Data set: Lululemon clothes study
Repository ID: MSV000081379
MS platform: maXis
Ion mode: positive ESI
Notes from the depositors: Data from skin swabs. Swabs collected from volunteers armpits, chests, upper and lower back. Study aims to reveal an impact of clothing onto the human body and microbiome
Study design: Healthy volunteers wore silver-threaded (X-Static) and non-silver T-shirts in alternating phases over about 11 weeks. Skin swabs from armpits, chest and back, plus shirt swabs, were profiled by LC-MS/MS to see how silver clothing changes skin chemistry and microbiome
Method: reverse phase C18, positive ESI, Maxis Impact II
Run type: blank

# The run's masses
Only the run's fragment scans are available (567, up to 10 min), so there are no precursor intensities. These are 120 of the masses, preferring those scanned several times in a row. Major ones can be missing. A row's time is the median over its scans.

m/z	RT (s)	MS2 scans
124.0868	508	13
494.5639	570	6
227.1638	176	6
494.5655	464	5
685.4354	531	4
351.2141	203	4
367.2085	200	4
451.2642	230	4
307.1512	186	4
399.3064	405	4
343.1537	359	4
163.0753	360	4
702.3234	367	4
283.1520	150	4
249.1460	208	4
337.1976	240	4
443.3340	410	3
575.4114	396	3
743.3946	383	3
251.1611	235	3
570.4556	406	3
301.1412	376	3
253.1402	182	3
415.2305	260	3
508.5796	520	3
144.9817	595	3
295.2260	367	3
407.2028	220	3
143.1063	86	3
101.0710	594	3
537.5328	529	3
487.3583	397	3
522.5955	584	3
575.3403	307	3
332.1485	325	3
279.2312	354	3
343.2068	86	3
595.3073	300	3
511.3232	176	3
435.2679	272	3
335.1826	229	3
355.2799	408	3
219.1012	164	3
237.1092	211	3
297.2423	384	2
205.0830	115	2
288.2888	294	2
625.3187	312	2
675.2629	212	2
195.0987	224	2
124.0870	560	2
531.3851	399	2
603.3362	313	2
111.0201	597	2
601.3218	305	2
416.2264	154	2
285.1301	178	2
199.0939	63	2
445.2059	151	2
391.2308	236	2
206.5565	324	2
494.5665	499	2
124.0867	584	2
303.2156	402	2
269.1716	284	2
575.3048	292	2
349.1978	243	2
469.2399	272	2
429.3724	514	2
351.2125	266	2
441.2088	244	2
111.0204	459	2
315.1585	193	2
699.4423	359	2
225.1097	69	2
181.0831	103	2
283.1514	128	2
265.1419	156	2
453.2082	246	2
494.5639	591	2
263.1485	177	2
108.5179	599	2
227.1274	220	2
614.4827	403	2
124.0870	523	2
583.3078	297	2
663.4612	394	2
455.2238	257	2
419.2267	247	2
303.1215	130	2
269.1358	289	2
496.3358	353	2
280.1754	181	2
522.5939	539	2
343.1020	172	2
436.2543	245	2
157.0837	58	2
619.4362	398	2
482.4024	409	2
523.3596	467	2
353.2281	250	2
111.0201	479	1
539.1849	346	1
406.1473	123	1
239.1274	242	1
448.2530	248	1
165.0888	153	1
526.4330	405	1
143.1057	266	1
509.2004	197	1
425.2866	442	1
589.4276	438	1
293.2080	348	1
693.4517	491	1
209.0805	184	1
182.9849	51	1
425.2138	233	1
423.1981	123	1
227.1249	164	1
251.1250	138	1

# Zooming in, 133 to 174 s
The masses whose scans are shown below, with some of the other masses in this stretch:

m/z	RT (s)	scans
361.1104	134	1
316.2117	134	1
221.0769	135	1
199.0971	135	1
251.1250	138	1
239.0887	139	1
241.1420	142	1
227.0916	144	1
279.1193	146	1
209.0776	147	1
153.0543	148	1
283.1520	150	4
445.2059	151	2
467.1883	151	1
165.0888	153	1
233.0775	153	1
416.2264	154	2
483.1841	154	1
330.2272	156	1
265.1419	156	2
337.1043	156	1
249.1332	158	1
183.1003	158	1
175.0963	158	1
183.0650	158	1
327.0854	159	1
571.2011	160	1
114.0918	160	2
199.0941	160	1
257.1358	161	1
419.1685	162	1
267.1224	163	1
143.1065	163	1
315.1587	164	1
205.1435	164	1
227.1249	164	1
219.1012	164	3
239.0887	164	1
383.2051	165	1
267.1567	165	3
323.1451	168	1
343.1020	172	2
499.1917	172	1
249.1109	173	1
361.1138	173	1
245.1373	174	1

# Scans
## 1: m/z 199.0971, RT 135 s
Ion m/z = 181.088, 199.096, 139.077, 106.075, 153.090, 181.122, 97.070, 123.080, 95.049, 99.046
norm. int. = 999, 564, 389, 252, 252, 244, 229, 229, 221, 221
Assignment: Tentative composition C10H15O4+.
Peak formulas, by exact mass:
  95.049 C6H7O+ (C4H8O3 lost)
  99.046 C5H7O2+ (C5H8O2 lost)
  123.080 C8H11O+ (C2H4O3 lost)
  139.077 C8H11O2+ (C2H4O2 lost)
  153.090 C9H13O2+ (CH2O2 lost)
  181.088 C10H13O3+ (H2O lost)
  199.096 C10H15O4+ (precursor)
Structure candidates for C10H14O4 [M+H]+, most likely first:
  CC1C2OC3(C)C(=O)OC2OC1C3C 0.14
  Annularin B, CCCc1oc(=O)cc(OC)c1CO 0.04
  Annularin A, CCC(O)c1oc(=O)cc(OC)c1C 0.04
  not listed 0.78

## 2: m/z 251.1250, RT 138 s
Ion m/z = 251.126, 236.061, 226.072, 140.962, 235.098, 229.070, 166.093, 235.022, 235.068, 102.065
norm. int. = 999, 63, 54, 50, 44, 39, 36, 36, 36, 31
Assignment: Tentative composition C12H20NaO4+. This scan alone may not settle the call.

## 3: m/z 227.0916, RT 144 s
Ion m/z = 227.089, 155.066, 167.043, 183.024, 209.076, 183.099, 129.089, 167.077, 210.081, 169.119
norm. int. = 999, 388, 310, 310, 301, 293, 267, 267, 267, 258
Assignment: Tentative composition C11H15O5+. This scan alone may not settle the call. Much of the strong signal is not assigned to this ion.

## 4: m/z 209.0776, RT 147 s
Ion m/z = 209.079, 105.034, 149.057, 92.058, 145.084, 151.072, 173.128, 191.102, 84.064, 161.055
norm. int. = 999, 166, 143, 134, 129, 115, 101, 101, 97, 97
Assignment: Tentative composition C9H14NaO4+. This scan alone may not settle the call.

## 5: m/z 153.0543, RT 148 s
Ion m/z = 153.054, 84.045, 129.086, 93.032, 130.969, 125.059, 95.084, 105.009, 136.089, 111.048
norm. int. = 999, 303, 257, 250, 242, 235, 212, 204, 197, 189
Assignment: Composition C8H9O3+; not identified further.

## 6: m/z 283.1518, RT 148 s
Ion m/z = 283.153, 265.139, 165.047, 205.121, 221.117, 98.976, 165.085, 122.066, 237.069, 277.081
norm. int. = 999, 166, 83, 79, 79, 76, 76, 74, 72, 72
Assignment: Tentative composition C15H23O5+. This scan alone may not settle the call.

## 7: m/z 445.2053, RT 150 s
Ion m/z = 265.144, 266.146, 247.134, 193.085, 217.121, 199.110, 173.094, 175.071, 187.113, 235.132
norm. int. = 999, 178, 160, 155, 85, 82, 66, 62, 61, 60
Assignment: [M+H]+ of C21H32O10; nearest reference CC(C=CC1(O)C2(C)COC1(C)CC(OC1OC(CO)C(O)C(O)C1O)C2)=CC(=O)O, or a close isomer. (Lipids and lipid-like molecules > Prenol lipids).
Peak formulas, by exact mass:
  173.094 C12H13O+
  187.113 C13H15O+
  193.085 C11H13O3+
  199.110 C14H15O+
  217.121 C14H17O2+
  247.134 C15H19O3+ (C6H14O7 lost)
  265.144 C15H21O4+ (C6H12O6 lost)

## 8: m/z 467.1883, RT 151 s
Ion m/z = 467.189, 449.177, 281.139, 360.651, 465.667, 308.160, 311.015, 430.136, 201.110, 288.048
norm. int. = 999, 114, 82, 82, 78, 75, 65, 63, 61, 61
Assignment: Comes out with scan 7, and together they fit one molecule, C21H32O10, as [M+H]+ there and [M+Na]+ here. That would make the ion C21H32NaO10+.

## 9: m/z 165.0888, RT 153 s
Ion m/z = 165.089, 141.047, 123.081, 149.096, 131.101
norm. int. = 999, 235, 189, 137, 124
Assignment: Tentative composition C8H14NaO2+. This scan alone may not settle the call.

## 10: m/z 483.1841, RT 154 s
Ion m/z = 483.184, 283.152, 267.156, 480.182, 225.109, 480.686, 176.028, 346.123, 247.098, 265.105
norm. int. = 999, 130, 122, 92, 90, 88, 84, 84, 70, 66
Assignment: Tentative composition C21H32NaO11+. This ion alone may not settle the call.
Peak formulas, by exact mass:
  225.109 C10H18NaO4+
  247.098 C14H15O4+
  483.184 C21H32NaO11+ (precursor)

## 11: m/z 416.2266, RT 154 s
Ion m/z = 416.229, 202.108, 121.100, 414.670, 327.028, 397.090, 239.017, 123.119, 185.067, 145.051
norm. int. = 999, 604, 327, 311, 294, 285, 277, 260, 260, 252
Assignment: Composition C20H34NO8+; not identified further. This scan alone may not settle the call.

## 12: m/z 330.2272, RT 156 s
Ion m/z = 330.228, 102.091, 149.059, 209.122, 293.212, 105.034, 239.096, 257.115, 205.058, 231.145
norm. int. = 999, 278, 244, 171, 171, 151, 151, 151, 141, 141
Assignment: Tentative composition C17H32NO5+. Much of the strong signal is not assigned to this ion.

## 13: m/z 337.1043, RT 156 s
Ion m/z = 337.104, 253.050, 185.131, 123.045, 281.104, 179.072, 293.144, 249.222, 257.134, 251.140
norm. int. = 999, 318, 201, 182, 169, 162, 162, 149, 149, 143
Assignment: Tentative composition C18H18NaO5+. This ion alone may not settle the call.

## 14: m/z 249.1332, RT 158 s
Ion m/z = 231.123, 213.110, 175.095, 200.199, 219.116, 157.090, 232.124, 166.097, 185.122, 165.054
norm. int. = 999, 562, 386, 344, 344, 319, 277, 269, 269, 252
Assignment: Composition C11H21O6+; not identified further. This scan alone may not settle the call.

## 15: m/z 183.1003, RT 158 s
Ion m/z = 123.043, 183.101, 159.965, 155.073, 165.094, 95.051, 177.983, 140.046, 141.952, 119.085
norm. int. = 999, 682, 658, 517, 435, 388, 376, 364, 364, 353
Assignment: Composition C10H15O3+; not identified further. This scan alone may not settle the call.

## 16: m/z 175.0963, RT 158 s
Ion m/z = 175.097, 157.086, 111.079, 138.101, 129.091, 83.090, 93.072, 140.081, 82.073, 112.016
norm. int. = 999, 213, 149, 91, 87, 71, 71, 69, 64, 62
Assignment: Likely formula C8H14O4 ([M+H]+, ion C8H15O4+).
Peak formulas, by exact mass:
  93.072 C7H9+
  111.079 C7H11O+ (CH2O2 + H2O lost)
  129.091 C7H13O2+ (CH2O2 lost)
  157.086 C8H13O3+ (H2O lost)
  175.097 C8H15O4+ (precursor)

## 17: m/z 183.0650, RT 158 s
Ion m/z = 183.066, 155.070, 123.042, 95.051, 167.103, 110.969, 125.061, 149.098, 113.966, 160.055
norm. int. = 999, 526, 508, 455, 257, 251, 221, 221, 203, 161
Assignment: Likely formula C9H10O4 ([M+H]+, ion C9H11O4+).

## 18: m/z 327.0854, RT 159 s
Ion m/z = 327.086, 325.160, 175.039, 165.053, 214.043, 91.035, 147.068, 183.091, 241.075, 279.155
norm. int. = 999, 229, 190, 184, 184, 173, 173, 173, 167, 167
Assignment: Tentative composition C18H15O6+. This scan alone may not settle the call. Much of the strong signal is not assigned to this ion.

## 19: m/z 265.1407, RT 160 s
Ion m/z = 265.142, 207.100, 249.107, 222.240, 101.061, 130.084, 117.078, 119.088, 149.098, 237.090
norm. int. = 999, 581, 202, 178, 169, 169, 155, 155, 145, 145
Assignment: Tentative composition C15H21O4+. This scan alone may not settle the call.

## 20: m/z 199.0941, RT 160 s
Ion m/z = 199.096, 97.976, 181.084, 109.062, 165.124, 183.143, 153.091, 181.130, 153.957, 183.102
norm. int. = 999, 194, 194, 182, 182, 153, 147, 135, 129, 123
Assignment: Composition C8H16NaO4+; not identified further. This ion alone may not settle the call.

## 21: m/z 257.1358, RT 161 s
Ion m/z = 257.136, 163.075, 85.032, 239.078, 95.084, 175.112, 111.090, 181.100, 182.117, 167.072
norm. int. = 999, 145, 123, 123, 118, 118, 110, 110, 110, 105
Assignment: Tentative composition C11H22NaO5+. This ion alone may not settle the call.

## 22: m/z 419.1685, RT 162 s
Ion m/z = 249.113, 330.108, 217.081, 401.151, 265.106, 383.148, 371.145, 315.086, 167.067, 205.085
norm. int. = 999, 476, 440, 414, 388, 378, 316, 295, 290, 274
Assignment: Tentatively syringaresinol, COc1cc(C2OCC3C(c4cc(OC)c(O)c(OC)c4)OCC23)cc(OC)c1O (C22H26O8, [M+H]+).
Peak formulas, by exact mass:
  205.085 C12H13O3+
  249.113 C14H17O4+ (C8H10O4 lost)
  265.106 C14H17O5+ (C8H10O3 lost)
  315.086 C17H15O6+ (C5H12O2 lost)
  371.145 C21H23O6+ (CH4O2 lost)
  383.148 C22H23O6+ (2 H2O lost)
Structure candidates for C22H26O8 [M+H]+, most likely first:
  syringaresinol, COc1cc(C2OCC3C(c4cc(OC)c(O)c(OC)c4)OCC23)cc(OC)c1O 0.56
  not listed 0.44

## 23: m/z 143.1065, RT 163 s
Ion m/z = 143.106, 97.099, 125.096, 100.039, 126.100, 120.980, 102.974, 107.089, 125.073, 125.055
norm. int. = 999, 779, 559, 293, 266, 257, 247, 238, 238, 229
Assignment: Likely formula C8H14O2 ([M+H]+, ion C8H15O2+).

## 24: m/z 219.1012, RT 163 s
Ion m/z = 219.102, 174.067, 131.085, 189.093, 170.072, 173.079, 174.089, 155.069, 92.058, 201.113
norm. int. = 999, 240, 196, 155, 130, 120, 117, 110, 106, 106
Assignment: Tentative composition C13H15O3+.

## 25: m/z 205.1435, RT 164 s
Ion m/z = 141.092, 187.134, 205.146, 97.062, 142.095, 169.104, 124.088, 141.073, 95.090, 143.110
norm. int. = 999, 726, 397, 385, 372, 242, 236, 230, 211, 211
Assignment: Tentative composition C10H21O4+. Much of the strong signal is not assigned to this ion.

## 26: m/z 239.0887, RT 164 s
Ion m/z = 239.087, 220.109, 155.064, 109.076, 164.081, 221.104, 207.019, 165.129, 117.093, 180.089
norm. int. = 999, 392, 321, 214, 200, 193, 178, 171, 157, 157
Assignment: Composition C10H16NaO5+; not identified further. This ion alone may not settle the call.

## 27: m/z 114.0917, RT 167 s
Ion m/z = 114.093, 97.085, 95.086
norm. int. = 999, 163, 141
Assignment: Composition C6H12NO+; not identified further. This scan alone may not settle the call.

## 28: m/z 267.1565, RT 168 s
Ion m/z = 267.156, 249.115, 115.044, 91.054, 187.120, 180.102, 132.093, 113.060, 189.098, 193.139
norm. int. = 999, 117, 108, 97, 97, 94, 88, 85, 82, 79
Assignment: Tentative composition C15H23O4+. This scan alone may not settle the call.

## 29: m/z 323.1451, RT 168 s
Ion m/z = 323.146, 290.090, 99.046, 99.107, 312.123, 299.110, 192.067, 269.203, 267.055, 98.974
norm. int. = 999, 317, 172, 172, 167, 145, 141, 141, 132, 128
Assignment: Tentative composition C15H24NaO6+. This spectrum alone may not be enough to confirm it. Much of the strong signal is not assigned to this ion.

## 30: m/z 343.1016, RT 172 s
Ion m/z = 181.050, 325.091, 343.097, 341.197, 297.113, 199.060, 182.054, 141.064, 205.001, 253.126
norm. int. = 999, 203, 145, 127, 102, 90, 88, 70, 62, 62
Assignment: Tentative composition C15H19O9+. This scan alone may not settle the call.
Peak formulas, by exact mass:
  181.050 C9H9O4+ (C6H10O5 lost)
  199.060 C9H11O5+ (C6H8O4 lost)
  325.091 C15H17O8+ (H2O lost)

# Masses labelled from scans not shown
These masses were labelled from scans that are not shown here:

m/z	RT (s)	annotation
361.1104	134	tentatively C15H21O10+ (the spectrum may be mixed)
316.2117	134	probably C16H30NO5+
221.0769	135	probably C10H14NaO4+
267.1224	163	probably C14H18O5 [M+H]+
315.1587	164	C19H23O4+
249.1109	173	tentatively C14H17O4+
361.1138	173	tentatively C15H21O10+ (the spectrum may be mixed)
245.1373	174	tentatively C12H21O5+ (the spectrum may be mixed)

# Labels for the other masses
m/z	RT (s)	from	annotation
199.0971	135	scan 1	tentatively C10H15O4+
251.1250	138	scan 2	tentatively C12H20NaO4+
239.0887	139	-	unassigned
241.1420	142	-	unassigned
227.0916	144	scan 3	tentatively C11H15O5+ (the spectrum may be mixed)
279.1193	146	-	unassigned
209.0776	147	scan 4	tentatively C9H14NaO4+
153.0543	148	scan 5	probably C8H9O3+
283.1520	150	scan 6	tentatively C15H23O5+
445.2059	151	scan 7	tentatively CC(C=CC1(O)C2(C)COC1(C)CC(OC1OC(CO)C(O)C(O)C1O)C2)=CC(=O)O or an isomer, C21H32O10 [M+H]+
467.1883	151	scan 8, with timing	probably [M+Na]+ of the molecule that gives 445.2059 (C21H32O10)
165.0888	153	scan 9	tentatively C8H14NaO2+
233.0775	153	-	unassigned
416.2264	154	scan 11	probably C20H34NO8+
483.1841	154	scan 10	tentatively C21H32NaO11+
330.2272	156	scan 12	tentatively C17H32NO5+ (the spectrum may be mixed)
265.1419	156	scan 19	tentatively C15H21O4+
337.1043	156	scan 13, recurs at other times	tentatively C18H18NaO5+ (perhaps background, or a peak's tail)
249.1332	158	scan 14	probably C11H21O6+
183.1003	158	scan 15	probably C10H15O3+
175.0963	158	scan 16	probably C8H14O4 [M+H]+
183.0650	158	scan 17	probably C9H10O4 [M+H]+
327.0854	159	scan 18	tentatively C18H15O6+ (the spectrum may be mixed)
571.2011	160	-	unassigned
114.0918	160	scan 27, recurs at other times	probably C6H12NO+ (perhaps background, or a peak's tail)
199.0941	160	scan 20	probably C8H16NaO4+
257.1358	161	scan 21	tentatively C11H22NaO5+
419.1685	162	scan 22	tentatively syringaresinol, C22H26O8 [M+H]+
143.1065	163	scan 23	probably C8H14O2 [M+H]+
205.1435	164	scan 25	tentatively C10H21O4+ (the spectrum may be mixed)
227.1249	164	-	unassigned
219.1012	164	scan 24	tentatively C13H15O3+
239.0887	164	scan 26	probably C10H16NaO5+
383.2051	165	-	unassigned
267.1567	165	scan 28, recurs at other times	tentatively C15H23O4+ (perhaps background, or a peak's tail)
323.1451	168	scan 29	tentatively C15H24NaO6+ (the spectrum may be mixed)
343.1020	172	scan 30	tentatively C15H19O9+
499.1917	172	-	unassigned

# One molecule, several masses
- At 151 s, 2 masses probably come from one molecule, tentatively CC(C=CC1(O)C2(C)COC1(C)CC(OC1OC(CO)C(O)C(O)C1O)C2)=CC(=O)O or an isomer (C21H32O10): 445.2059 [M+H]+ and 467.1883 [M+Na]+.